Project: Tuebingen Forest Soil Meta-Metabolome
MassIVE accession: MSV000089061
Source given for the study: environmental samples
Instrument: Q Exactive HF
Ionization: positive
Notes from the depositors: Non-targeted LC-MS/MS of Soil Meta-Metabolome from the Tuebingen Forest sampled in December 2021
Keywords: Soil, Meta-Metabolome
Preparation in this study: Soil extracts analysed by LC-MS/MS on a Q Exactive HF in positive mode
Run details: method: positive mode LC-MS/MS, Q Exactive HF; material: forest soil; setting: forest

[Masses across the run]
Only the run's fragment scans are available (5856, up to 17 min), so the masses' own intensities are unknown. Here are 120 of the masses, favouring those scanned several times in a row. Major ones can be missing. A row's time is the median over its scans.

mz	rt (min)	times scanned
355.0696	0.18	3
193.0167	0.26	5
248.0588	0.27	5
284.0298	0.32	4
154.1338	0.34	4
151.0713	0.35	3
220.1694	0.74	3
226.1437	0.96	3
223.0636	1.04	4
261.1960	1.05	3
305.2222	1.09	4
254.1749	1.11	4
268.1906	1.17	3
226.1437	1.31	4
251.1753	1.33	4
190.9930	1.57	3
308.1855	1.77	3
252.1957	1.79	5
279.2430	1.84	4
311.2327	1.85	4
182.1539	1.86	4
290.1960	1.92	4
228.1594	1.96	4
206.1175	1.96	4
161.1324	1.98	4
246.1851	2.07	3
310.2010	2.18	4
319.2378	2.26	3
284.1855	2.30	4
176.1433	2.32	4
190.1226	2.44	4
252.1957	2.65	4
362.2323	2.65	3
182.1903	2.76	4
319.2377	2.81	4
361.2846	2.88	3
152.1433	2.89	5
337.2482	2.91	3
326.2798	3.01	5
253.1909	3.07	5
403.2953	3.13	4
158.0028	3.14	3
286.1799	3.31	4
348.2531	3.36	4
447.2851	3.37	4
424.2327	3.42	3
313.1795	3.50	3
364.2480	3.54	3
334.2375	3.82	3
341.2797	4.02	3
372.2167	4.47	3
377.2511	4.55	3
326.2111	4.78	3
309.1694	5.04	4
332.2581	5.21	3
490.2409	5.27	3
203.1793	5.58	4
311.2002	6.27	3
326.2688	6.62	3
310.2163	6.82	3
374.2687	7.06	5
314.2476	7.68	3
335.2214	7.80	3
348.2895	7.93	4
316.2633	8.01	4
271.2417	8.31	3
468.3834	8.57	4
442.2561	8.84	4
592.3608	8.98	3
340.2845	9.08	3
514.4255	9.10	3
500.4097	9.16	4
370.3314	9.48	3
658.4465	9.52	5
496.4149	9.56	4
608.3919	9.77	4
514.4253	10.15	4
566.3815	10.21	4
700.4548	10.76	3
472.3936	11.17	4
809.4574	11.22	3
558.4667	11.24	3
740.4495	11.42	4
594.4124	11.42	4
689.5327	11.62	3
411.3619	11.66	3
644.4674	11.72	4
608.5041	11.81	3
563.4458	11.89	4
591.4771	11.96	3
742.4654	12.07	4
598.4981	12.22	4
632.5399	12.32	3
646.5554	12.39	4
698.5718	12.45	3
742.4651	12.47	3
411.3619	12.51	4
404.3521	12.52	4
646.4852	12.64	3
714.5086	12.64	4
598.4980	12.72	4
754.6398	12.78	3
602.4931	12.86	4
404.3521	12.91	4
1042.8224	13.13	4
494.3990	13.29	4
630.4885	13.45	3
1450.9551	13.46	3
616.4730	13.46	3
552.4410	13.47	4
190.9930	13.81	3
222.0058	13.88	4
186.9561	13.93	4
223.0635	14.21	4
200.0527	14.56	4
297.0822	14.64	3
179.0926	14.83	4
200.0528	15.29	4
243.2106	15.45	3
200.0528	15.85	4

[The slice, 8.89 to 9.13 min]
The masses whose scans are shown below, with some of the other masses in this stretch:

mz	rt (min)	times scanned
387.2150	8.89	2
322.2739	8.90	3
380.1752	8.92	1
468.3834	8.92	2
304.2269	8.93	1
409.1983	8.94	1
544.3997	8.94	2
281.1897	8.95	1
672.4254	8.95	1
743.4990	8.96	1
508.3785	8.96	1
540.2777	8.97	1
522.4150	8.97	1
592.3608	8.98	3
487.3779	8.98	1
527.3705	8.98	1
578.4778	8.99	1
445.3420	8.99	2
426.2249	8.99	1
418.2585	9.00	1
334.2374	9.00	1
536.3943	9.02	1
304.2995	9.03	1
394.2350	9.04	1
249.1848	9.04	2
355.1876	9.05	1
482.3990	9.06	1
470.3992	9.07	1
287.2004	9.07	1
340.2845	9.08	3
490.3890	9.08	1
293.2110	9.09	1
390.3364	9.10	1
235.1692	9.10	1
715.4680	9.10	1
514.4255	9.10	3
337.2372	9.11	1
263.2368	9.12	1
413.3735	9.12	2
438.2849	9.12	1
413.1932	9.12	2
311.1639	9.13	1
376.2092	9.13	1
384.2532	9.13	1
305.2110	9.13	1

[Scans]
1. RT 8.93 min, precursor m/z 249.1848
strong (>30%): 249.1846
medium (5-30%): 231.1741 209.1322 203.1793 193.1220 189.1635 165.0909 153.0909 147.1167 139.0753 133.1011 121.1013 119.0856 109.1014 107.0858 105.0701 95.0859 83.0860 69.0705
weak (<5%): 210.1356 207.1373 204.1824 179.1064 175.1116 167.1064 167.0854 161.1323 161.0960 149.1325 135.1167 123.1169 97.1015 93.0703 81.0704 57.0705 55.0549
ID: The ion is C16H25O2+. Confidence 1.00.
Assigned peaks:
55.0549 C4H7+
57.0705 C4H9+
69.0705 C5H9+
81.0704 C6H9+
83.0860 C6H11+
93.0703 C7H9+
95.0859 C7H11+
97.1015 C7H13+
105.0701 C8H9+
107.0858 C8H11+
109.1014 C8H13+
119.0856 C9H11+
139.0753 C8H11O2+
153.0909 C9H13O2+ loss of C7H12
161.0960 C11H13O+ loss of C5H12O
165.0909 C10H13O2+ loss of C6H12
167.1064 C10H15O2+ loss of C6H10
175.1116 C12H15O+ loss of C4H10O
179.1064 C11H15O2+ loss of C5H10
189.1635 C14H21+ loss of C2H4O2
193.1220 C12H17O2+ loss of C4H8
203.1793 C15H23+ loss of CH2O2
207.1373 C13H19O2+ loss of C3H6
231.1741 C16H23O+ loss of H2O
249.1846 C16H25O2+ (precursor)

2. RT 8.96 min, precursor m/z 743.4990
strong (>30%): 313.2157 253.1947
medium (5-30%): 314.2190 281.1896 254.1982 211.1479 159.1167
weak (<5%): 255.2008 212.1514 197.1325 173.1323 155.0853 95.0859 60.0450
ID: C46H67N2O6+; most likely C23H33NO3 as [2M+H]+. No structure assigned. Another ion of the same compound would help confirm this. Confidence 0.77.
Assigned peaks:
155.0853 C12H11+
211.1479 C16H19+
253.1947 C19H25+
281.1896 C20H25O+
313.2157 C21H29O2+

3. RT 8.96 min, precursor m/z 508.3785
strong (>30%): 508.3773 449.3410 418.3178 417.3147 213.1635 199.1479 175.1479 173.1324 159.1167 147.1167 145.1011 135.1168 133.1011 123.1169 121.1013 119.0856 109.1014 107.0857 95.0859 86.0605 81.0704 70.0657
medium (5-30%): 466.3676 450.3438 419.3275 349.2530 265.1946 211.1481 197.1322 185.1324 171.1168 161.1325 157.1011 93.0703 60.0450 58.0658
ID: Candidate ion formulas, none certain: C33H50NO3+, score 0.87. The first would be C33H49NO3 as [M+H]+. Assuming C33H50NO3+: fragments: 466.3676 C31H48NO2+, 449.3410 C31H45O2+, 417.3147 C30H41O+, 349.2530 C25H33O+, 265.1946 C20H25+, 213.1635 C16H21+, 211.1481 C16H19+, 199.1479 C15H19+, 197.1322 C15H17+, 175.1479 C13H19+, 119.0856 C9H11+, 109.1014 C8H13+, 107.0857 C8H11+, 95.0859 C7H11+, 93.0703 C7H9+, 86.0605 C4H8NO+, 81.0704 C6H9+, 70.0657 C4H8N+, 60.0450 C2H6NO+, 58.0658 C3H8N+. Losses from the precursor: C2H2O to 466.3676, C3H9NO2 to 417.3147.

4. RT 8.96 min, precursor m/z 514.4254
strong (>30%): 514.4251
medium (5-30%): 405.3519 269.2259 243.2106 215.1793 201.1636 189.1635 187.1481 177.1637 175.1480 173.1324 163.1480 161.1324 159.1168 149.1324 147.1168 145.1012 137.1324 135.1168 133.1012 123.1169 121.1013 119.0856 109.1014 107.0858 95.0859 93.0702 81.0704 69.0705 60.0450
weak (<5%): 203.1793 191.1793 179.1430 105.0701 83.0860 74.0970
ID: The ion is C33H56NO3+. Confidence 0.99.
Assigned peaks:
60.0450 C2H6NO+
69.0705 C5H9+
74.0970 C4H12N+
81.0704 C6H9+
83.0860 C6H11+
93.0702 C7H9+
95.0859 C7H11+
105.0701 C8H9+
107.0858 C8H11+
109.1014 C8H13+
119.0856 C9H11+
137.1324 C10H17+
163.1480 C12H19+
175.1480 C13H19+
177.1637 C13H21+
179.1430 C12H19O+
187.1481 C14H19+
189.1635 C14H21+
191.1793 C14H23+
201.1636 C15H21+
203.1793 C15H23+
215.1793 C16H23+
243.2106 C18H27+
269.2259 C20H29+
405.3519 C30H45+
514.4251 C33H56NO3+ (precursor)

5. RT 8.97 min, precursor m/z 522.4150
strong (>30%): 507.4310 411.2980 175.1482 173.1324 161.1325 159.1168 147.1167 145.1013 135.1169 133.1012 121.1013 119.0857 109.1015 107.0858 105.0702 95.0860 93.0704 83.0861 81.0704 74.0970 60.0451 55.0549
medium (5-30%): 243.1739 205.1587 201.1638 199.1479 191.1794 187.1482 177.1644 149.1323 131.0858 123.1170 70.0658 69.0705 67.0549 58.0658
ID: Ion formula probably C31H56NO5+. Confidence 0.77.
Assigned peaks:
55.0549 C4H7+
67.0549 C5H7+
69.0705 C5H9+
81.0704 C6H9+
83.0861 C6H11+
93.0704 C7H9+
95.0860 C7H11+
105.0702 C8H9+
107.0858 C8H11+
109.1015 C8H13+
119.0857 C9H11+
175.1482 C13H19+
177.1644 C13H21+
187.1482 C14H19+
191.1794 C14H23+
199.1479 C15H19+
201.1638 C15H21+
205.1587 C14H21O+
243.1739 C17H23O+
411.2980 C23H41NO5+•

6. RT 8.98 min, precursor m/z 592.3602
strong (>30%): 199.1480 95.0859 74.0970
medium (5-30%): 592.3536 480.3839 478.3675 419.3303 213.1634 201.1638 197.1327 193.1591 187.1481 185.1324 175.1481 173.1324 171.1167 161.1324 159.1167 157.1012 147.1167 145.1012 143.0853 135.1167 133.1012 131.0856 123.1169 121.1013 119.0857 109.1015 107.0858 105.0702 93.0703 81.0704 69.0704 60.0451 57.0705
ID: Small ions: 143.0853 C11H11+, 119.0857 C9H11+, 109.1015 C8H13+, 107.0858 C8H11+, 105.0702 C8H9+, 95.0859 C7H11+, 93.0703 C7H9+.

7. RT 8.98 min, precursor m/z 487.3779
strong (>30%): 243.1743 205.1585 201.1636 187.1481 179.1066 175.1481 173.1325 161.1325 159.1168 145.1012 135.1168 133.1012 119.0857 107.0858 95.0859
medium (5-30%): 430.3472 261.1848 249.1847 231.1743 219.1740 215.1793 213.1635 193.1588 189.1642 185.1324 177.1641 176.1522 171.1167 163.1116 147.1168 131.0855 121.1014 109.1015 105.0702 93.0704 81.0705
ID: The ion is C31H51O4+. Confidence 1.00. Class: Prenol lipids.
Assigned peaks:
81.0705 C6H9+
93.0704 C7H9+
95.0859 C7H11+
105.0702 C8H9+
107.0858 C8H11+
109.1015 C8H13+
119.0857 C9H11+
163.1116 C11H15O+
175.1481 C13H19+
177.1641 C13H21+
179.1066 C11H15O2+
187.1481 C14H19+
189.1642 C14H21+
193.1588 C13H21O+
201.1636 C15H21+
205.1585 C14H21O+
213.1635 C16H21+
215.1793 C16H23+
219.1740 C15H23O+
231.1743 C16H23O+
243.1743 C17H23O+
249.1847 C16H25O2+
261.1848 C17H25O2+

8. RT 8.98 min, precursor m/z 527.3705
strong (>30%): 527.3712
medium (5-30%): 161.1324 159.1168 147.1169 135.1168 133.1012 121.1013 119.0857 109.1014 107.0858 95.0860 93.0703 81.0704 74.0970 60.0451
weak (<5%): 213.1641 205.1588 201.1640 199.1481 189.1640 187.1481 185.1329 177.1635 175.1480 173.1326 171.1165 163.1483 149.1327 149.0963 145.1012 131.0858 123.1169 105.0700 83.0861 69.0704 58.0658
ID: Small ions: 163.1483 C12H19+, 149.0963 C10H13O+, 119.0857 C9H11+, 109.1014 C8H13+, 107.0858 C8H11+, 105.0700 C8H9+, 95.0860 C7H11+, 93.0703 C7H9+, 81.0704 C6H9+.

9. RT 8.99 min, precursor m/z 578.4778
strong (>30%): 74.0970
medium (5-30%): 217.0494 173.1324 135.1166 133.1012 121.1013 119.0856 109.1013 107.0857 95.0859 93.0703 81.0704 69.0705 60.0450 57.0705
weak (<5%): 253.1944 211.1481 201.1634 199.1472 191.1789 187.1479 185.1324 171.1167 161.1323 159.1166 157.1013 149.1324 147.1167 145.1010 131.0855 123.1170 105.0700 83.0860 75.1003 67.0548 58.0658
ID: Candidate ion formulas, none certain: C35H64NO5+, score 0.88. Assuming C35H64NO5+: assigned product ions: 119.0856 C9H11+, 109.1013 C8H13+, 107.0857 C8H11+, 105.0700 C8H9+, 95.0859 C7H11+, 93.0703 C7H9+, 81.0704 C6H9+, 69.0705 C5H9+, 57.0705 C4H9+.

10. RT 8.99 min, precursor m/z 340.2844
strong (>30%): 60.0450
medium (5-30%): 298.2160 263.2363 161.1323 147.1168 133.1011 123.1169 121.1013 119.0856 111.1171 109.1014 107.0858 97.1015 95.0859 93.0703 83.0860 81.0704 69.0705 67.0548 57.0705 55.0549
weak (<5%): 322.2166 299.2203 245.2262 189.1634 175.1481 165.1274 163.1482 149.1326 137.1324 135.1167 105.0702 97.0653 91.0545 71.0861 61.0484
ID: The ion is C20H38NO3+. Confidence 1.00.
Assigned peaks:
55.0549 C4H7+
57.0705 C4H9+
60.0450 C2H6NO+
67.0548 C5H7+
69.0705 C5H9+
81.0704 C6H9+
83.0860 C6H11+
93.0703 C7H9+
95.0859 C7H11+
97.1015 C7H13+
107.0858 C8H11+
109.1014 C8H13+
111.1171 C8H15+
119.0856 C9H11+
245.2262 C18H29+
263.2363 C18H31O+ loss of C2H7NO2

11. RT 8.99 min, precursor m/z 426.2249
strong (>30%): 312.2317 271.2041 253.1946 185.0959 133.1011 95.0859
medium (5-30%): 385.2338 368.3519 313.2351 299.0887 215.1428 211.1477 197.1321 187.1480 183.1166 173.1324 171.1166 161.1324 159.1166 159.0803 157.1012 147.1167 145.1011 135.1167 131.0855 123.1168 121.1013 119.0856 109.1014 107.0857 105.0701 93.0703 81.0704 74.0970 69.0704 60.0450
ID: Candidate ion formulas, none certain: C23H33NNaO5+, score 0.11. Small ions: 159.0803 C11H11O+, 119.0856 C9H11+, 109.1014 C8H13+, 107.0857 C8H11+, 105.0701 C8H9+, 95.0859 C7H11+, 93.0703 C7H9+, 81.0704 C6H9+, 74.0970 C4H12N+.

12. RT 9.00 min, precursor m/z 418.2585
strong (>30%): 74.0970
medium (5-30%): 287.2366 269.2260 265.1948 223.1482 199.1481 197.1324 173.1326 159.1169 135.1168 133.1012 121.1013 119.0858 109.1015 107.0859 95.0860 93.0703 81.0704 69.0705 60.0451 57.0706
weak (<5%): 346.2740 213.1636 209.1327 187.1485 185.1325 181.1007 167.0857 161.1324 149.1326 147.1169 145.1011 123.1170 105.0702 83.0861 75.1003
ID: Ion formula probably C24H36NO5+. Confidence 0.69.
Assigned peaks:
57.0706 C4H9+
69.0705 C5H9+
81.0704 C6H9+
83.0861 C6H11+
93.0703 C7H9+
95.0860 C7H11+
107.0859 C8H11+
109.1015 C8H13+
119.0858 C9H11+
181.1007 C14H13+
197.1324 C15H17+
199.1481 C15H19+
223.1482 C17H19+
265.1948 C20H25+
269.2260 C20H29+
287.2366 C20H31O+
346.2740 C22H36NO2+ loss of C2O3

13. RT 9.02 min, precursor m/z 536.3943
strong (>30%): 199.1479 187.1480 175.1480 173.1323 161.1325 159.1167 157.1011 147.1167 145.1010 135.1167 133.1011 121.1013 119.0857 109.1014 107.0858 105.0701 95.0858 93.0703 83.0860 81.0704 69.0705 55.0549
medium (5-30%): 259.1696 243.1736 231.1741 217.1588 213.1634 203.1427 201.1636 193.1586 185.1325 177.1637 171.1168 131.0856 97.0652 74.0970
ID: Ion formula probably C31H54NO6+. Confidence 0.90.
Assigned peaks:
55.0549 C4H7+
69.0705 C5H9+
81.0704 C6H9+
83.0860 C6H11+
93.0703 C7H9+
95.0858 C7H11+
97.0652 C6H9O+
105.0701 C8H9+
107.0858 C8H11+
109.1014 C8H13+
119.0857 C9H11+
175.1480 C13H19+
177.1637 C13H21+
187.1480 C14H19+
193.1586 C13H21O+
199.1479 C15H19+
201.1636 C15H21+
203.1427 C14H19O+
213.1634 C16H21+
217.1588 C15H21O+
231.1741 C16H23O+
243.1736 C17H23O+
259.1696 C17H23O2+

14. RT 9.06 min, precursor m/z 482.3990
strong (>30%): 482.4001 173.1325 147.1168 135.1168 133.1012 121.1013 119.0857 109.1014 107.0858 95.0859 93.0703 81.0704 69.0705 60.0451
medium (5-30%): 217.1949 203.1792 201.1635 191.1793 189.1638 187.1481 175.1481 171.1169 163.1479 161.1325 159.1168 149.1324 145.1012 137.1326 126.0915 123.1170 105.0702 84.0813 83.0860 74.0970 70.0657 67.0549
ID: The ion is C32H52NO2+. Confidence 0.95.
Assigned peaks:
60.0451 C2H6NO+
67.0549 C5H7+
69.0705 C5H9+
70.0657 C4H8N+
74.0970 C4H12N+
81.0704 C6H9+
83.0860 C6H11+
84.0813 C5H10N+
93.0703 C7H9+
95.0859 C7H11+
105.0702 C8H9+
107.0858 C8H11+
109.1014 C8H13+
119.0857 C9H11+
126.0915 C7H12NO+
137.1326 C10H17+
163.1479 C12H19+
175.1481 C13H19+
187.1481 C14H19+
189.1638 C14H21+
191.1793 C14H23+
201.1635 C15H21+
203.1792 C15H23+
217.1949 C16H25+
482.4001 C32H52NO2+ (precursor)

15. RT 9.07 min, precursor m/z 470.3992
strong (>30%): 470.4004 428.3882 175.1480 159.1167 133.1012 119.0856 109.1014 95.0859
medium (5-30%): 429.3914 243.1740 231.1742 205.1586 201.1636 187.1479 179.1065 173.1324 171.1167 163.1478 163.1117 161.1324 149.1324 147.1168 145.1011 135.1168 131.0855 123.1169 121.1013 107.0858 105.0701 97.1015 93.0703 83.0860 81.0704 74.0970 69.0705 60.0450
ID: Ion formula probably C31H52NO2+. Confidence 0.77.
Assigned peaks:
60.0450 C2H6NO+
69.0705 C5H9+
74.0970 C4H12N+
81.0704 C6H9+
83.0860 C6H11+
93.0703 C7H9+
95.0859 C7H11+
97.1015 C7H13+
105.0701 C8H9+
107.0858 C8H11+
109.1014 C8H13+
119.0856 C9H11+
163.1117 C11H15O+
163.1478 C12H19+
175.1480 C13H19+
179.1065 C11H15O2+
187.1479 C14H19+
201.1636 C15H21+
205.1586 C14H21O+
231.1742 C16H23O+
243.1740 C17H23O+
428.3882 C29H50NO+ loss of C2H2O
470.4004 C31H52NO2+ (precursor)

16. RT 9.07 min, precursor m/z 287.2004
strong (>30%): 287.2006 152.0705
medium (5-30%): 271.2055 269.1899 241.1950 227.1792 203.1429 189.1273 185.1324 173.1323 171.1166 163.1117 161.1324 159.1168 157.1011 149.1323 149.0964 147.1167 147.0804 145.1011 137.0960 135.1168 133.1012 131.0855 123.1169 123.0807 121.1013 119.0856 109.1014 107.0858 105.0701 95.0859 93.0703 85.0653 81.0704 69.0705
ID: The ion is C19H27O2+. Confidence 0.99.
Assigned peaks:
69.0705 C5H9+
81.0704 C6H9+
85.0653 C5H9O+
93.0703 C7H9+
95.0859 C7H11+
105.0701 C8H9+
107.0858 C8H11+
109.1014 C8H13+
119.0856 C9H11+
123.0807 C8H11O+
137.0960 C9H13O+
147.0804 C10H11O+
149.0964 C10H13O+
163.1117 C11H15O+
189.1273 C13H17O+ loss of C6H10O
203.1429 C14H19O+ loss of C5H8O
227.1792 C17H23+ loss of C2H4O2
241.1950 C18H25+ loss of CH2O2
269.1899 C19H25O+ loss of H2O
287.2006 C19H27O2+ (precursor)

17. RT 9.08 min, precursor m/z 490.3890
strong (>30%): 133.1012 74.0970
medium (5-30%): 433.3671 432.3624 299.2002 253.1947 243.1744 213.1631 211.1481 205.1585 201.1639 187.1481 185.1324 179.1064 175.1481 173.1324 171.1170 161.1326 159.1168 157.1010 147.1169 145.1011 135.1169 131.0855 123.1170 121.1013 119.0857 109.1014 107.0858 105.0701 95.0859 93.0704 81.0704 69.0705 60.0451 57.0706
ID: The ion is C30H52NO4+. Confidence 1.00.
Assigned peaks:
57.0706 C4H9+
69.0705 C5H9+
81.0704 C6H9+
93.0704 C7H9+
95.0859 C7H11+
105.0701 C8H9+
107.0858 C8H11+
109.1014 C8H13+
119.0857 C9H11+
175.1481 C13H19+
179.1064 C11H15O2+
187.1481 C14H19+
201.1639 C15H21+
205.1585 C14H21O+
211.1481 C16H19+
213.1631 C16H21+
243.1744 C17H23O+
253.1947 C19H25+

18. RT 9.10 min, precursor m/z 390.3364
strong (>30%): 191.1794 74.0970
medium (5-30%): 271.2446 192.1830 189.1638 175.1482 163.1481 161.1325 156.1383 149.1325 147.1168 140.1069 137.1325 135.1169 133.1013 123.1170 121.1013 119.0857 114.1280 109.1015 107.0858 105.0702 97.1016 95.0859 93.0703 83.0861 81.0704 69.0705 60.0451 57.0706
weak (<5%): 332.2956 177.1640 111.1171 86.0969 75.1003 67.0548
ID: The ion is C25H44NO2+. Confidence 0.99.
Assigned peaks:
57.0706 C4H9+
60.0451 C2H6NO+
67.0548 C5H7+
69.0705 C5H9+
74.0970 C4H12N+
81.0704 C6H9+
83.0861 C6H11+
93.0703 C7H9+
95.0859 C7H11+
97.1016 C7H13+
105.0702 C8H9+
107.0858 C8H11+
109.1015 C8H13+
114.1280 C7H16N+
119.0857 C9H11+
137.1325 C10H17+
140.1069 C8H14NO+
156.1383 C9H18NO+
163.1481 C12H19+
175.1482 C13H19+
189.1638 C14H21+
191.1794 C14H23+

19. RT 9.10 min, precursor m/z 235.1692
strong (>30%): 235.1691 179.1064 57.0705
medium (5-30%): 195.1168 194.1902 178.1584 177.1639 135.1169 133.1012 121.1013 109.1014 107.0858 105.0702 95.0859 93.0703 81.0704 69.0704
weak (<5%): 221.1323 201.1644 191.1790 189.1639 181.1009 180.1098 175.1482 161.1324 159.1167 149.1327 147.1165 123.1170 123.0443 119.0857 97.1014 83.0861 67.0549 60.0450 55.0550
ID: C15H23O2+; most likely C15H22O2 as [M+H]+. No structure assigned. Confidence 1.00.
Chance of each structure for C15H22O2 [M+H]+:
3,5-Ditert-butyl-4-hydroxybenzaldehyde, CC(C)(C)c1cc(C=O)cc(C(C)(C)C)c1O: 0.44
3,5-Di-tert-butylsalicylaldehyde, CC(C)(C)c1cc(C=O)c(O)c(C(C)(C)C)c1: 0.28
3,5-Di-tert-butylbenzoic acid, CC(C)(C)c1cc(C(=O)O)cc(C(C)(C)C)c1: 0.07
none of these: 0.21
Assigned peaks:
55.0550 C4H7+
57.0705 C4H9+
67.0549 C5H7+
69.0704 C5H9+
81.0704 C6H9+
83.0861 C6H11+
93.0703 C7H9+
95.0859 C7H11+
97.1014 C7H13+
105.0702 C8H9+
107.0858 C8H11+
109.1014 C8H13+
119.0857 C9H11+
123.0443 C7H7O2+
175.1482 C13H19+ loss of C2H4O2
177.1639 C13H21+ loss of C2H2O2
179.1064 C11H15O2+ loss of C4H8
189.1639 C14H21+ loss of CH2O2
191.1790 C14H23+ loss of CO2
235.1691 C15H23O2+ (precursor)

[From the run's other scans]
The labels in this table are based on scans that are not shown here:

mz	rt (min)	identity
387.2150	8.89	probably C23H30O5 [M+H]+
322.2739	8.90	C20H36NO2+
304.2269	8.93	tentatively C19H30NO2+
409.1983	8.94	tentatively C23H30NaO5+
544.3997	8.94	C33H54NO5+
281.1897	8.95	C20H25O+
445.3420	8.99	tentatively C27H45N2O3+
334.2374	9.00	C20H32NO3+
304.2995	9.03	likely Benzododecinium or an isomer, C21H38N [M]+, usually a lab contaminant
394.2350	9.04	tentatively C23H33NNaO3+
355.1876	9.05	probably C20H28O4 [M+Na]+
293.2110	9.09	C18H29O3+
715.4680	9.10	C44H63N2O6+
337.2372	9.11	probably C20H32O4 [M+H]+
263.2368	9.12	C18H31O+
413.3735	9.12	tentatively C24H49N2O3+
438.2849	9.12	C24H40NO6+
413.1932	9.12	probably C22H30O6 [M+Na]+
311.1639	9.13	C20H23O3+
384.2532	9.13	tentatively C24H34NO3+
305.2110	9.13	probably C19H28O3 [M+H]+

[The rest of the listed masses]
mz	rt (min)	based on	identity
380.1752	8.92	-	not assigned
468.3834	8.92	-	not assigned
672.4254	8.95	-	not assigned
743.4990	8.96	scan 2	probably C23H33NO3 [2M+H]+
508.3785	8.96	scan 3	not assigned
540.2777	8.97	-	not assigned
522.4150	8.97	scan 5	tentatively C31H56NO5+
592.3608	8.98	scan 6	not assigned
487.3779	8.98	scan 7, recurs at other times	C31H51O4+ (perhaps background, or a peak's tail)
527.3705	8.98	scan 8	not assigned
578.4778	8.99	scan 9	not assigned
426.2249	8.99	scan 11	not assigned
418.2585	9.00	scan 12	tentatively C24H36NO5+
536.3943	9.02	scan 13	tentatively C31H54NO6+
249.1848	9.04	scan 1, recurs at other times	C16H25O2+ (perhaps background, or a peak's tail)
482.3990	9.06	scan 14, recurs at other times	C32H52NO2+ (perhaps background, or a peak's tail)
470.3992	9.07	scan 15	tentatively C31H52NO2+
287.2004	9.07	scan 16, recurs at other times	C19H27O2+ (perhaps background, or a peak's tail)
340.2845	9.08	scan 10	C20H38NO3+
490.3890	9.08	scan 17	C30H52NO4+
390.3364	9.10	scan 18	C25H44NO2+
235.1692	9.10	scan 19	probably C15H22O2 [M+H]+
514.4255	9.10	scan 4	C33H56NO3+
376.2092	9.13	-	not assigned